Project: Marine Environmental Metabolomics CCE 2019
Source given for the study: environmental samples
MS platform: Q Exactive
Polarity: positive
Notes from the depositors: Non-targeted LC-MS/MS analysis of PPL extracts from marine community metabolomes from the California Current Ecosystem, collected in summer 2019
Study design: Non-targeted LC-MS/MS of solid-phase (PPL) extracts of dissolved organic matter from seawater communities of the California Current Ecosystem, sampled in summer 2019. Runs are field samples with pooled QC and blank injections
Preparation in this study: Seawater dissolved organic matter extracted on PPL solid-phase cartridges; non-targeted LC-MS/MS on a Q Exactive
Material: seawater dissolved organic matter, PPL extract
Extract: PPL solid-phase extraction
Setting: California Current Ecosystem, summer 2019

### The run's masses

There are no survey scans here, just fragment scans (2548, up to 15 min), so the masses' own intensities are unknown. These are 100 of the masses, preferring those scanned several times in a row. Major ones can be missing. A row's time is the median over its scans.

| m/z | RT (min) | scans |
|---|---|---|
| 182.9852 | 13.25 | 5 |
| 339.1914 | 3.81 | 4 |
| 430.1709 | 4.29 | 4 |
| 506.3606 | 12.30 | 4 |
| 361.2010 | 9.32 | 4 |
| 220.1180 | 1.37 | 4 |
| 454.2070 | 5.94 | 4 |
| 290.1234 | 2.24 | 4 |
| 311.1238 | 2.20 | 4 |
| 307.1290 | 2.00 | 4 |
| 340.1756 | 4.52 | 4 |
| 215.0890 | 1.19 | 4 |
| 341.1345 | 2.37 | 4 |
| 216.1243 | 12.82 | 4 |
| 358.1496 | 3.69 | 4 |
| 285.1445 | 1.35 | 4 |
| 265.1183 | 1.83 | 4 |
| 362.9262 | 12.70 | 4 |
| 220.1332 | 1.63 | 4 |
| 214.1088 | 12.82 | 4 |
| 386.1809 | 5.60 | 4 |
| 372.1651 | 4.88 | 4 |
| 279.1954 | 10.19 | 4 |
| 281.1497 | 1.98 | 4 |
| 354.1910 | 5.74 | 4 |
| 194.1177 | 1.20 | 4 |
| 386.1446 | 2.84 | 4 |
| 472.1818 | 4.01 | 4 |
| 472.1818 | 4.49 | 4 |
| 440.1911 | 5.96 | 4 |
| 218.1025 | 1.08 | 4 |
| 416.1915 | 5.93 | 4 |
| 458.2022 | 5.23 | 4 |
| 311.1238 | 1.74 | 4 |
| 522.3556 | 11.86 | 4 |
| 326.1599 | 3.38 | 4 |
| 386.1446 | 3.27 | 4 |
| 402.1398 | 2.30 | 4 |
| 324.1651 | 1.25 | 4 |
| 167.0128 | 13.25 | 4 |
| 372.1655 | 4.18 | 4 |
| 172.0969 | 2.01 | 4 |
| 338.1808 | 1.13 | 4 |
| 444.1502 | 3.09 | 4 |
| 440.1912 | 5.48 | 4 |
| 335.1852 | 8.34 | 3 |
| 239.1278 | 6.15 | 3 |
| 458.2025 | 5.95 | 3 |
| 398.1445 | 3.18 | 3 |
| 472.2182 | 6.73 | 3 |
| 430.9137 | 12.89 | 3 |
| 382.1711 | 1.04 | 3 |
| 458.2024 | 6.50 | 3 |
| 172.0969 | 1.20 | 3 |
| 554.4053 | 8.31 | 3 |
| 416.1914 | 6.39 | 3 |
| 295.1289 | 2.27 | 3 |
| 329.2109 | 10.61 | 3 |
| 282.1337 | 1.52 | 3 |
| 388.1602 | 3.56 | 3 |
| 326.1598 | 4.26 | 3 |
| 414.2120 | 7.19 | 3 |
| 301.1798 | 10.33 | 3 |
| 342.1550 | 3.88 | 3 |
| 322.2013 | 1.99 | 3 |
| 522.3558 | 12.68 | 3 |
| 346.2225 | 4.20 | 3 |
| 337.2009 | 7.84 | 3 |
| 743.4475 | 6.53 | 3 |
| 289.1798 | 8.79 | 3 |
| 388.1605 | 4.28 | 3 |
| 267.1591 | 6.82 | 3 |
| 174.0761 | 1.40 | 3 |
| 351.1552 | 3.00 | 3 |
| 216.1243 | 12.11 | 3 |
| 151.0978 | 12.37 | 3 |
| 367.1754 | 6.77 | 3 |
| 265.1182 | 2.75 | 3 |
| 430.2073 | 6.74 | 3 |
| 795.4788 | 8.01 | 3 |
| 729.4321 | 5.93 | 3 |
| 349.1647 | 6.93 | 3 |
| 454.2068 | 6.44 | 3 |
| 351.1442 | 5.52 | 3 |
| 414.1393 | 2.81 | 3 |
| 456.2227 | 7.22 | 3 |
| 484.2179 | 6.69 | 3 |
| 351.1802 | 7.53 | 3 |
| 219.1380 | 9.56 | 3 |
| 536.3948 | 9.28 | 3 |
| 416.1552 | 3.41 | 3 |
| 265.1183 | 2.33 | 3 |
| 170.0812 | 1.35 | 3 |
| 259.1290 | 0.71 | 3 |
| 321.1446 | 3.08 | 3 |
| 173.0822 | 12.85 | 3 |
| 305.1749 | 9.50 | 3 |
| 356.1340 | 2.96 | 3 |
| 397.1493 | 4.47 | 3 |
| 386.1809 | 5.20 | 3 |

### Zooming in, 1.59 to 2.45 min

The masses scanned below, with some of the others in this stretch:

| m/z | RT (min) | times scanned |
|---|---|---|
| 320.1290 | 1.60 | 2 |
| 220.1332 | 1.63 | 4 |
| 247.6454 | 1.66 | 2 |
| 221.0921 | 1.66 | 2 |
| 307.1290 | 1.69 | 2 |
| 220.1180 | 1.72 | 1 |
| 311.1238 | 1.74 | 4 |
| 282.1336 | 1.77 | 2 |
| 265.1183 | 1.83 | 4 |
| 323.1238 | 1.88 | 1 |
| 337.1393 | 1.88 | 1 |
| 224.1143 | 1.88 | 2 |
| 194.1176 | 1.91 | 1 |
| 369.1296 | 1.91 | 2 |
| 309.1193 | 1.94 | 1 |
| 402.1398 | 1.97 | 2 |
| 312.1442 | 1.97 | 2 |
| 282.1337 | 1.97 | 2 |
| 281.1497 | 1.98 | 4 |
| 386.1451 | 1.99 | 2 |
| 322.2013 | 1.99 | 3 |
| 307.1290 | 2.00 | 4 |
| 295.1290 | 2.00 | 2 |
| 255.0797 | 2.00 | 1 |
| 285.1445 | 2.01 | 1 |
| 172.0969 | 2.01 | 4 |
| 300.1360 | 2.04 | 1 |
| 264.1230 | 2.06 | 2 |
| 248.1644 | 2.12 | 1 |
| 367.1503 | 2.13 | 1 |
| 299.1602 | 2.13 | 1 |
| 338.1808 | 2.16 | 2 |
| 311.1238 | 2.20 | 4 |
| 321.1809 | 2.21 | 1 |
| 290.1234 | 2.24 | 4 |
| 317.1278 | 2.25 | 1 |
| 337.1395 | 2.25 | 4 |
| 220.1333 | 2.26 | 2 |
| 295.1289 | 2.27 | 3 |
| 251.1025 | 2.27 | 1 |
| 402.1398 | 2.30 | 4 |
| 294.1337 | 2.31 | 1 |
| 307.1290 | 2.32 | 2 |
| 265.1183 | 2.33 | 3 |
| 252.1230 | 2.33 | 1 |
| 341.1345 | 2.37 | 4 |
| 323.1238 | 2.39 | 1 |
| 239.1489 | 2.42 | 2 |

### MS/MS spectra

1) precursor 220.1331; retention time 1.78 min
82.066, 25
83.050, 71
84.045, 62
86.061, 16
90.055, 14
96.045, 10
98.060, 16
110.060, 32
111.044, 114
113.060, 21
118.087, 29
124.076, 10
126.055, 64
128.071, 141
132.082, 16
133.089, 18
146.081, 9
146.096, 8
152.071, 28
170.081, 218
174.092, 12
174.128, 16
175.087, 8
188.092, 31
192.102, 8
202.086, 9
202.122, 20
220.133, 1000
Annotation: Ion C13H18NO2+, likely [M+H]+ of C13H17NO2; structure open.
Annotated peaks:
- 82.066 = C5H8N+
- 83.050 = C5H7O+
- 84.045 = C4H6NO+
- 86.061 = C4H8NO+
- 90.055 = C3H8NO2+
- 96.045 = C5H6NO+
- 98.060 = C5H8NO+
- 110.060 = C6H8NO+
- 111.044 = C6H7O2+
- 113.060 = C6H9O2+
- 118.087 = C5H12NO2+
- 124.076 = C7H10NO+ (C6H8O lost)
- 126.055 = C6H8NO2+ (C7H10 lost)
- 128.071 = C6H10NO2+ (C7H8 lost)
- 132.082 = C9H10N+ (C4H8O2 lost)
- 152.071 = C8H10NO2+ (C5H8 lost)
- 174.092 = C11H12NO+ (C2H6O lost)
- 174.128 = C12H16N+ (CH2O2 lost)
- 202.122 = C13H16NO+ (H2O lost)
- 220.133 = C13H18NO2+ precursor

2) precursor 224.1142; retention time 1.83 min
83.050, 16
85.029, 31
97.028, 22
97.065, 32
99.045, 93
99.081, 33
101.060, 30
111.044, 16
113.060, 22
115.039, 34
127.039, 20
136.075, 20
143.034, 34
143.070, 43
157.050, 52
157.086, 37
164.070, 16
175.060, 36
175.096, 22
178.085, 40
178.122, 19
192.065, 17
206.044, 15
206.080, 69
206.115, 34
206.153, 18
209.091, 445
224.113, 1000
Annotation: By mass alone: 157.086 C8H13O3+, 101.060 C5H9O2+. No confident formula. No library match.

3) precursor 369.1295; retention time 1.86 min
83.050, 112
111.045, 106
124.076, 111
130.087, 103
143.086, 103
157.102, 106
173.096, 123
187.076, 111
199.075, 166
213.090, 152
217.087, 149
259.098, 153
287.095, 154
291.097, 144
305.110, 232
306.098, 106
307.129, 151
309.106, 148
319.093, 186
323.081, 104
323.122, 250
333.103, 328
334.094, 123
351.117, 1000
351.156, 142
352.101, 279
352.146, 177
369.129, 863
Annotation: Composition C16H21N2O8+; not identified further. A better scan would help confirm this.

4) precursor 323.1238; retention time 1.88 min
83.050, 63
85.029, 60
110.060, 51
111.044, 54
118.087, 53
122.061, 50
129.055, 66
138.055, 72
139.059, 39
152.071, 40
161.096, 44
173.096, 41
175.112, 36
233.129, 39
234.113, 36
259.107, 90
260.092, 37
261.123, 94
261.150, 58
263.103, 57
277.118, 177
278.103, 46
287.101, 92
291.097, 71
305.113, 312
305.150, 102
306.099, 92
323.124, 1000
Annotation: Composition C15H19N2O6+; not identified further.
Annotated peaks:
- 83.050 = C5H7O+
- 85.029 = C4H5O2+
- 110.060 = C6H8NO+
- 111.044 = C6H7O2+
- 118.087 = C5H12NO2+
- 122.061 = C7H8NO+
- 129.055 = C6H9O3+
- 138.055 = C7H8NO2+
- 152.071 = C8H10NO2+
- 161.096 = C11H13O+
- 173.096 = C12H13O+
- 175.112 = C12H15O+
- 233.129 = C13H17N2O2+ (C2H2O4 lost)
- 234.113 = C13H16NO3+ (C2H3NO3 lost)
- 259.107 = C11H17NO6+•
- 260.092 = C14H14NO4+ (CH5NO2 lost)
- 263.103 = C13H15N2O4+ (C2H4O2 lost)
- 277.118 = C14H17N2O4+ (CH2O2 lost)
- 278.103 = C14H16NO5+ (CH3NO lost)
- 306.099 = C15H16NO6+ (NH3 lost)
- 323.124 = C15H19N2O6+ precursor

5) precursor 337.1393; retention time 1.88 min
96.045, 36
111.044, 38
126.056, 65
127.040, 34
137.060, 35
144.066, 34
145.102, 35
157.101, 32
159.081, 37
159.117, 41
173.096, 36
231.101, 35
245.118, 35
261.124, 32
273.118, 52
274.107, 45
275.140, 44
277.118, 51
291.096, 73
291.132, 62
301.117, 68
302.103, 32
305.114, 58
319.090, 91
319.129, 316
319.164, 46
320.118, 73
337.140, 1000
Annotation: Best ion formula, uncertain: C16H21N2O6+.
Annotated peaks:
- 96.045 = C5H6NO+
- 111.044 = C6H7O2+
- 126.056 = C6H8NO2+
- 127.040 = C6H7O3+
- 137.060 = C8H9O2+
- 144.066 = C6H10NO3+
- 157.101 = C12H13+
- 159.081 = C11H11O+
- 159.117 = C12H15+
- 245.118 = C15H17O3+ (CH4N2O3 lost)
- 261.124 = C14H17N2O3+ (C2H4O3 lost)
- 275.140 = C15H19N2O3+ (CH2O3 lost)
- 302.103 = C16H16NO5+ (H2O + NH3 lost)
- 305.114 = C15H17N2O5+ (CH4O lost)
- 319.129 = C16H19N2O5+ (H2O lost)
- 337.140 = C16H21N2O6+ precursor

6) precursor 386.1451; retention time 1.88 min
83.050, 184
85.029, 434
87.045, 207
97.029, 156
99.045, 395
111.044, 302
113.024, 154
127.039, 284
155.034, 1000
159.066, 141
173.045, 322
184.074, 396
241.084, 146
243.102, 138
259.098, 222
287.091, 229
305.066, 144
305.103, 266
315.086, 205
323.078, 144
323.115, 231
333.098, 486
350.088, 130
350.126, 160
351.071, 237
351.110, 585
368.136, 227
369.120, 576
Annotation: Losses from the precursor: NH3 to 369.120, H2O to 368.136, H2O + NH3 to 351.110, 2 H2O to 350.126. By mass alone: 159.066 C7H11O4+, 155.034 C7H7O4+, 127.039 C6H7O3+, 113.024 C5H5O3+, 111.044 C6H7O2+, 99.045 C5H7O2+, 97.029 C5H5O2+, 87.045 C4H7O2+, 85.029 C4H5O2+, 83.050 C5H7O+. No confident formula. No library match.

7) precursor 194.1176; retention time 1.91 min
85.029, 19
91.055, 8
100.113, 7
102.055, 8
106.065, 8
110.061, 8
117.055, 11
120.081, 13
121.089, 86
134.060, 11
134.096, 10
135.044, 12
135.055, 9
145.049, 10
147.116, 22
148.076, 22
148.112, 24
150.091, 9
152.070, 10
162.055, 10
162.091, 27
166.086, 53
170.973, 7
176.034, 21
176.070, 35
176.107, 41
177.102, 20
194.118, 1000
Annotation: Ion C11H16NO2+, likely [M+H]+ of C11H15NO2; structure open.
Annotated peaks:
- 85.029 = C4H5O2+
- 91.055 = C7H7+
- 102.055 = C4H8NO2+ (C7H8 lost)
- 106.065 = C7H8N+ (C4H8O2 lost)
- 110.061 = C6H8NO+ (C5H8O lost)
- 120.081 = C8H10N+ (C3H6O2 lost)
- 121.089 = C8H11N+•
- 134.060 = C8H8NO+ (C3H8O lost)
- 134.096 = C9H12N+ (C2H4O2 lost)
- 135.044 = C8H7O2+ (C3H9N lost)
- 148.076 = C9H10NO+ (C2H6O lost)
- 148.112 = C10H14N+ (CH2O2 lost)
- 150.091 = C9H12NO+ (C2H4O lost)
- 152.070 = C8H10NO2+ (C3H6 lost)
- 162.091 = C10H12NO+ (CH4O lost)
- 166.086 = C9H12NO2+ (C2H4 lost)
- 194.118 = C11H16NO2+ precursor

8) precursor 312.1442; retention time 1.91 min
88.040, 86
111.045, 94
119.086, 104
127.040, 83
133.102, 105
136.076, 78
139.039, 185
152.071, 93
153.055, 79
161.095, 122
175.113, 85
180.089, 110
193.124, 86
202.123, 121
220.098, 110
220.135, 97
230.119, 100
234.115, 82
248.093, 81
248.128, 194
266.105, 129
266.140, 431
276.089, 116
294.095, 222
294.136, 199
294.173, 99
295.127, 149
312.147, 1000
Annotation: Losses from the precursor: CH2O2 to 266.140, CH2O2 + H2O to 248.128. By mass alone: 153.055 C8H9O3+, 152.071 C8H10NO2+, 139.039 C7H7O3+, 136.076 C8H10NO+, 127.040 C6H7O3+, 119.086 C9H11+, 111.045 C6H7O2+. Often a marker: 136.076 (tyrosine immonium); isomers are possible. No confident formula. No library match.

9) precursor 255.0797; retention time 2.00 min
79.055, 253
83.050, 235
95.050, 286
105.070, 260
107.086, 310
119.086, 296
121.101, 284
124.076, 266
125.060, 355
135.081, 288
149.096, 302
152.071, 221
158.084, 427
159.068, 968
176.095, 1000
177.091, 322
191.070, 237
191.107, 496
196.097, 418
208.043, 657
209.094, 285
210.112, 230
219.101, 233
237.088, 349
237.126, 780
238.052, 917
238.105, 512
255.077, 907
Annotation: Ion C11H15N2O3S+, likely [M+H]+ of C11H14N2O3S; structure open.
Annotated peaks:
- 79.055 = C6H7+
- 83.050 = C5H7O+
- 95.050 = C6H7O+
- 105.070 = C8H9+
- 107.086 = C8H11+
- 119.086 = C9H11+
- 121.101 = C9H13+
- 124.076 = C7H10NO+
- 125.060 = C7H9O2+
- 135.081 = C9H11O+
- 149.096 = C10H13O+
- 152.071 = C8H10NO2+
- 158.084 = C10H10N2+•
- 159.068 = C10H9NO+•
- 176.095 = C10H12N2O+•
- 177.091 = C11H13O2+ (H2N2OS lost)
- 191.070 = C11H11O3+ (H4N2S lost)
- 196.097 = C10H14NO3+ (CHNS lost)
- 208.043 = C10H10NO2S+ (CH5NO lost)

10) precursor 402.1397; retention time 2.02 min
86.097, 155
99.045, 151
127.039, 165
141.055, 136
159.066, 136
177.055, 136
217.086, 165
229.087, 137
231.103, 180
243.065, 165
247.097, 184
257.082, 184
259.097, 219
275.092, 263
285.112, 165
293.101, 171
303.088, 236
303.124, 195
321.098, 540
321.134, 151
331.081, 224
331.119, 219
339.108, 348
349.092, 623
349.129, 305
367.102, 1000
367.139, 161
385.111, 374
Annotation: Ion C17H24NO10+, likely [M+NH4]+ of C17H20O10; structure open.
Annotated peaks:
- 99.045 = C5H7O2+
- 127.039 = C6H7O3+
- 141.055 = C7H9O3+
- 159.066 = C7H11O4+
- 177.055 = C10H9O3+
- 217.086 = C13H13O3+
- 229.087 = C14H13O3+
- 231.103 = C14H15O3+
- 243.065 = C14H11O4+
- 247.097 = C14H15O4+
- 257.082 = C15H13O4+
- 259.097 = C15H15O4+
- 275.092 = C15H15O5+
- 303.088 = C16H15O6+
- 321.098 = C16H17O7+
- 339.108 = C16H19O8+ (CH5NO2 lost)
- 349.092 = C17H17O8+ (2 H2O + NH3 lost)

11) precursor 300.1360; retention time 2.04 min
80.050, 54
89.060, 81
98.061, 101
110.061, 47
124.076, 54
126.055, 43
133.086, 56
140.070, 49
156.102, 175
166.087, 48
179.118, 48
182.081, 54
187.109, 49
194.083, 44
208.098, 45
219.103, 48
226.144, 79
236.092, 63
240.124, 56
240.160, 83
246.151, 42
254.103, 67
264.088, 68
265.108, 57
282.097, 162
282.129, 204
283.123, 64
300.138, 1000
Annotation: Best ion formula, uncertain: C15H23ClNO3+.
Annotated peaks:
- 80.050 = C5H6N+
- 98.061 = C5H8NO+
- 110.061 = C6H8NO+
- 124.076 = C7H10NO+
- 126.055 = C6H8NO2+
- 140.070 = C7H10NO2+
- 156.102 = C8H14NO2+
- 166.087 = C9H12NO2+
- 182.081 = C9H12NO3+
- 208.098 = C11H14NO3+ (C4H9Cl lost)
- 226.144 = C12H20NO3+ (C3H3Cl lost)
- 240.160 = C13H22NO3+ (C2HCl lost)
- 300.138 = C15H23ClNO3+ precursor

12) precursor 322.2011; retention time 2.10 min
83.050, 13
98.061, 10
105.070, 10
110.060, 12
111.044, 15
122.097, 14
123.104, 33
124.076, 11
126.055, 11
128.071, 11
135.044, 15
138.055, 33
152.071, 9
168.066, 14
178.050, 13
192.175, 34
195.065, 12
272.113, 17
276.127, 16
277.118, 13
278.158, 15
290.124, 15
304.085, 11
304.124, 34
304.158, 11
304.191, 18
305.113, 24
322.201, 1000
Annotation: Best ion formula, uncertain: C18H28NO4+.
Annotated peaks:
- 83.050 = C5H7O+
- 98.061 = C5H8NO+
- 105.070 = C8H9+
- 110.060 = C6H8NO+
- 111.044 = C6H7O2+
- 122.097 = C8H12N+
- 124.076 = C7H10NO+
- 126.055 = C6H8NO2+
- 128.071 = C6H10NO2+
- 135.044 = C8H7O2+
- 138.055 = C7H8NO2+
- 152.071 = C8H10NO2+
- 168.066 = C8H10NO3+
- 178.050 = C9H8NO3+
- 192.175 = C13H22N+
- 195.065 = C10H11O4+
- 304.191 = C18H26NO3+ (H2O lost)
- 322.201 = C18H28NO4+ precursor

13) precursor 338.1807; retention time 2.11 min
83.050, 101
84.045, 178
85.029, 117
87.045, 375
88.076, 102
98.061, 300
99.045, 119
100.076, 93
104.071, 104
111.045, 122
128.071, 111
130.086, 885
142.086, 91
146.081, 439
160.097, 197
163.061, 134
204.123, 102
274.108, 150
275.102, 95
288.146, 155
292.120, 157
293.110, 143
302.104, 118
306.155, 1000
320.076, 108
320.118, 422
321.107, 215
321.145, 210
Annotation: Ion C14H28NO8+, likely [M+H]+ of C14H27NO8; structure open.
Annotated peaks:
- 83.050 = C5H7O+
- 84.045 = C4H6NO+
- 85.029 = C4H5O2+
- 87.045 = C4H7O2+
- 88.076 = C4H10NO+
- 98.061 = C5H8NO+
- 99.045 = C5H7O2+
- 100.076 = C5H10NO+
- 104.071 = C4H10NO2+
- 111.045 = C6H7O2+
- 128.071 = C6H10NO2+
- 130.086 = C6H12NO2+
- 142.086 = C7H12NO2+
- 146.081 = C6H12NO3+
- 160.097 = C7H14NO3+
- 163.061 = C6H11O5+
- 204.123 = C9H18NO4+
- 288.146 = C13H22NO6+

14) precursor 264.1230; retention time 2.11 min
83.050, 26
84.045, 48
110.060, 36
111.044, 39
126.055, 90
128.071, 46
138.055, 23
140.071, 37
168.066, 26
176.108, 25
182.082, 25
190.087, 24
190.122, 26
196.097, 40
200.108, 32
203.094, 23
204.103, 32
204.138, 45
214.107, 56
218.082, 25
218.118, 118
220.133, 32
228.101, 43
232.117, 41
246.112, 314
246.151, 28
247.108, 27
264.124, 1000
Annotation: Composition C14H18NO4+; not identified further.
Annotated peaks:
- 83.050 = C5H7O+
- 84.045 = C4H6NO+
- 110.060 = C6H8NO+
- 111.044 = C6H7O2+
- 126.055 = C6H8NO2+
- 128.071 = C6H10NO2+
- 138.055 = C7H8NO2+
- 140.071 = C7H10NO2+
- 168.066 = C8H10NO3+ (C6H8O lost)
- 176.108 = C11H14NO+ (C3H4O3 lost)
- 182.082 = C9H12NO3+ (C5H6O lost)
- 190.087 = C11H12NO2+ (C3H6O2 lost)
- 190.122 = C12H16NO+ (C2H2O3 lost)
- 196.097 = C10H14NO3+ (C4H4O lost)
- 200.108 = C13H14NO+ (CH2O2 + H2O lost)
- 204.103 = C12H14NO2+ (C2H4O2 lost)
- 218.082 = C12H12NO3+ (C2H6O lost)
- 218.118 = C13H16NO2+ (CH2O2 lost)
- 220.133 = C13H18NO2+ (CO2 lost)
- 264.124 = C14H18NO4+ precursor

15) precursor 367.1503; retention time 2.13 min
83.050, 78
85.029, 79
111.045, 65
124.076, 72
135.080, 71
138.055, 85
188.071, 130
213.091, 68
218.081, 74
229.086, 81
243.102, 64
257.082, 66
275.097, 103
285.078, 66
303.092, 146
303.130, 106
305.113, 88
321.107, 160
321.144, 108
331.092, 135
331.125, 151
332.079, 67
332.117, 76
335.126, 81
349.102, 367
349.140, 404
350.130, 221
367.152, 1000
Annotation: Best ion formula, uncertain: C17H23N2O7+. This ion alone may not settle the call.

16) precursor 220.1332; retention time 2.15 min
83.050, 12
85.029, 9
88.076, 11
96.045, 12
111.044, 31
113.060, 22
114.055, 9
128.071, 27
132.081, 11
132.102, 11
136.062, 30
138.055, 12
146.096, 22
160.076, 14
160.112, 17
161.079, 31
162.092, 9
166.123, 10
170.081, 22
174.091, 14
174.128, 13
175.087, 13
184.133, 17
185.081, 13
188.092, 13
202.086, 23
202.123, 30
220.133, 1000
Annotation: Best ion formula, uncertain: C13H18NO2+.
Annotated peaks:
- 83.050 = C5H7O+
- 85.029 = C4H5O2+
- 88.076 = C4H10NO+
- 96.045 = C5H6NO+
- 111.044 = C6H7O2+
- 113.060 = C6H9O2+
- 114.055 = C5H8NO2+
- 128.071 = C6H10NO2+ (C7H8 lost)
- 132.081 = C9H10N+ (C4H8O2 lost)
- 132.102 = C6H14NO2+ (C7H4 lost)
- 138.055 = C7H8NO2+ (C6H10 lost)
- 146.096 = C10H12N+ (C3H6O2 lost)
- 160.076 = C10H10NO+ (C3H8O lost)
- 160.112 = C11H14N+ (C2H4O2 lost)
- 162.092 = C10H12NO+ (C3H6O lost)
- 166.123 = C10H16NO+ (C3H2O lost)
- 174.091 = C11H12NO+ (C2H6O lost)
- 174.128 = C12H16N+ (CH2O2 lost)
- 202.123 = C13H16NO+ (H2O lost)
- 220.133 = C13H18NO2+ precursor

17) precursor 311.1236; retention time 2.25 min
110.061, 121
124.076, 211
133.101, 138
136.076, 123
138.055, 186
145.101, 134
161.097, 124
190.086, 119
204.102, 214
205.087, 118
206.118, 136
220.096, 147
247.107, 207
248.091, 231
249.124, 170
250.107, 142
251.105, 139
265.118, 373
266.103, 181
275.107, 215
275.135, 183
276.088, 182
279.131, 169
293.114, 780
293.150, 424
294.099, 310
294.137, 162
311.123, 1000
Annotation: Ion C14H19N2O6+, likely [M+H]+ of C14H18N2O6; structure open.
Annotated peaks:
- 110.061 = C6H8NO+
- 124.076 = C7H10NO+
- 136.076 = C8H10NO+
- 138.055 = C7H8NO2+
- 161.097 = C11H13O+
- 190.086 = C11H12NO2+
- 204.102 = C12H14NO2+
- 205.087 = C12H13O3+
- 206.118 = C12H16NO2+
- 249.124 = C13H17N2O3+ (CH2O3 lost)
- 250.107 = C13H16NO4+ (CH3NO2 lost)
- 265.118 = C13H17N2O4+ (CH2O2 lost)
- 266.103 = C13H16NO5+ (CH3NO lost)
- 276.088 = C14H14NO5+ (H2O + NH3 lost)
- 293.114 = C14H17N2O5+ (H2O lost)
- 294.099 = C14H16NO6+ (NH3 lost)
- 311.123 = C14H19N2O6+ precursor

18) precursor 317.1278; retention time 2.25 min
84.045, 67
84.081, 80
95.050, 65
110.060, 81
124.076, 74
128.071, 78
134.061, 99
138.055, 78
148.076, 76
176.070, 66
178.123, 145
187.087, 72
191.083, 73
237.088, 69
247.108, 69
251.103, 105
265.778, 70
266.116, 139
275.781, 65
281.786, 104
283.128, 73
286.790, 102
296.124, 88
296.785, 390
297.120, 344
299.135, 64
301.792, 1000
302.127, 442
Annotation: By mass alone: 138.055 C7H8NO2+, 128.071 C6H10NO2+, 124.076 C7H10NO+, 110.060 C6H8NO+, 95.050 C6H7O+, 84.081 C5H10N+, 84.045 C4H6NO+. No confident formula. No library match.

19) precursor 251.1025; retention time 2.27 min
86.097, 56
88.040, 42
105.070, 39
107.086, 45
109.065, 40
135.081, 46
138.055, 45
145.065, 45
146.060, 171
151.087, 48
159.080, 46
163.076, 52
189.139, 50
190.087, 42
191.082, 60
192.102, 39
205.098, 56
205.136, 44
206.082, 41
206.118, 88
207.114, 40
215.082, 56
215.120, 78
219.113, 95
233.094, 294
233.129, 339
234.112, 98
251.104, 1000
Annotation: Composition C12H15N2O4+; not identified further.
Annotated peaks:
- 88.040 = C3H6NO2+
- 105.070 = C8H9+
- 107.086 = C8H11+
- 109.065 = C7H9O+
- 135.081 = C9H11O+
- 138.055 = C7H8NO2+
- 145.065 = C10H9O+
- 146.060 = C9H8NO+
- 151.087 = C8H11N2O+
- 159.080 = C11H11O+ (CH4N2O3 lost)
- 163.076 = C10H11O2+ (C2H4N2O2 lost)
- 190.087 = C11H12NO2+ (CH3NO2 lost)
- 191.082 = C10H11N2O2+ (C2H4O2 lost)
- 192.102 = C11H14NO2+ (CHNO2 lost)
- 205.098 = C11H13N2O2+ (CH2O2 lost)
- 206.082 = C11H12NO3+ (CH3NO lost)
- 207.114 = C11H15N2O2+ (CO2 lost)
- 215.082 = C12H11N2O2+ (2 H2O lost)
- 251.104 = C12H15N2O4+ precursor

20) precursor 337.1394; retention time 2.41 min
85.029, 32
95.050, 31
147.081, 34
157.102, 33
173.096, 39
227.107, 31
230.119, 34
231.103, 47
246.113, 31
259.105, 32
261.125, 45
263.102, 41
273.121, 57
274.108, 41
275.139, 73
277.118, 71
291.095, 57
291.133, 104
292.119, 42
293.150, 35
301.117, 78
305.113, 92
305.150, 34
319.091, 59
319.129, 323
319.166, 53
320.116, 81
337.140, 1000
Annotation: Best ion formula, uncertain: C16H21N2O6+.

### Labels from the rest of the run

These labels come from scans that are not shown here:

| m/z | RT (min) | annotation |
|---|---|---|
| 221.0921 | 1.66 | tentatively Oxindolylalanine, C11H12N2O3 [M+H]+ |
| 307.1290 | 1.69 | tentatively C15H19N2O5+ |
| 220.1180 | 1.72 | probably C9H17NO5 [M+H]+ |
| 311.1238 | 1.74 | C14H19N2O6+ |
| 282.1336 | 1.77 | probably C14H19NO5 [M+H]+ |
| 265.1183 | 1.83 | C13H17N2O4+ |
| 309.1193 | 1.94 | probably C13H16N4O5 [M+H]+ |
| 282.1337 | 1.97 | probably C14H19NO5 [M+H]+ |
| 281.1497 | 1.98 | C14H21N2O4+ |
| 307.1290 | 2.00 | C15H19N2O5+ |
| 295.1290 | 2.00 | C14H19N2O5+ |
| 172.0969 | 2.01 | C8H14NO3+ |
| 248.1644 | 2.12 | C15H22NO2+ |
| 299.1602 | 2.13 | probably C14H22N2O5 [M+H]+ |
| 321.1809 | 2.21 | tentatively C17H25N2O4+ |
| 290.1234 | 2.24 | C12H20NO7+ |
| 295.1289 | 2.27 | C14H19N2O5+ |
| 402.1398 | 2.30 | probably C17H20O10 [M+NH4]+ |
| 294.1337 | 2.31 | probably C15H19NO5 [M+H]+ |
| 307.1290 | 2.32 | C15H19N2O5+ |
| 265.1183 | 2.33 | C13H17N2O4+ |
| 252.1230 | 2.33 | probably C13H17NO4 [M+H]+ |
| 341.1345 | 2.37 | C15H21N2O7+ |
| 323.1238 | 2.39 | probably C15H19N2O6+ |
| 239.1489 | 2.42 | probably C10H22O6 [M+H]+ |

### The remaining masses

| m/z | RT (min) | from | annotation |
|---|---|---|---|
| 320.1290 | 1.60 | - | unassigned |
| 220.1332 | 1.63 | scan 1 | probably C13H17NO2 [M+H]+ |
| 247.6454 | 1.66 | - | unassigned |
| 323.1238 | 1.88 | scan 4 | C15H19N2O6+ |
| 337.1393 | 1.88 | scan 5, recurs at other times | tentatively C16H21N2O6+ (perhaps background, or a peak's tail) |
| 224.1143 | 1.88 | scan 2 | unassigned |
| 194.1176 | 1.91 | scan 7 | probably C11H15NO2 [M+H]+ |
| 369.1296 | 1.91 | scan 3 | probably C16H21N2O8+ |
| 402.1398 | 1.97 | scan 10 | probably C17H20O10 [M+NH4]+ |
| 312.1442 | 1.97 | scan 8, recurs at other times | unassigned (perhaps background, or a peak's tail) |
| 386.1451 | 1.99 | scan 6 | unassigned |
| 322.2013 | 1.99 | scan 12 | tentatively C18H28NO4+ |
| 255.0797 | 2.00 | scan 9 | probably C11H14N2O3S [M+H]+ |
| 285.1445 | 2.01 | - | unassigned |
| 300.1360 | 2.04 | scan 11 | tentatively C15H23ClNO3+ |
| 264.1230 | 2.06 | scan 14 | C14H18NO4+ |
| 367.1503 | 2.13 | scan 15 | tentatively C17H23N2O7+ |
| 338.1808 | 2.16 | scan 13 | probably C14H27NO8 [M+H]+ |
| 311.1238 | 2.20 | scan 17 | probably C14H18N2O6 [M+H]+ |
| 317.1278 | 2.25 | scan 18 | unassigned |
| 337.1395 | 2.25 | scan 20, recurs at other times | tentatively C16H21N2O6+ (perhaps background, or a peak's tail) |
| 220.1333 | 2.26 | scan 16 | tentatively C13H18NO2+ |
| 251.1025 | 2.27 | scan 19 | C12H15N2O4+ |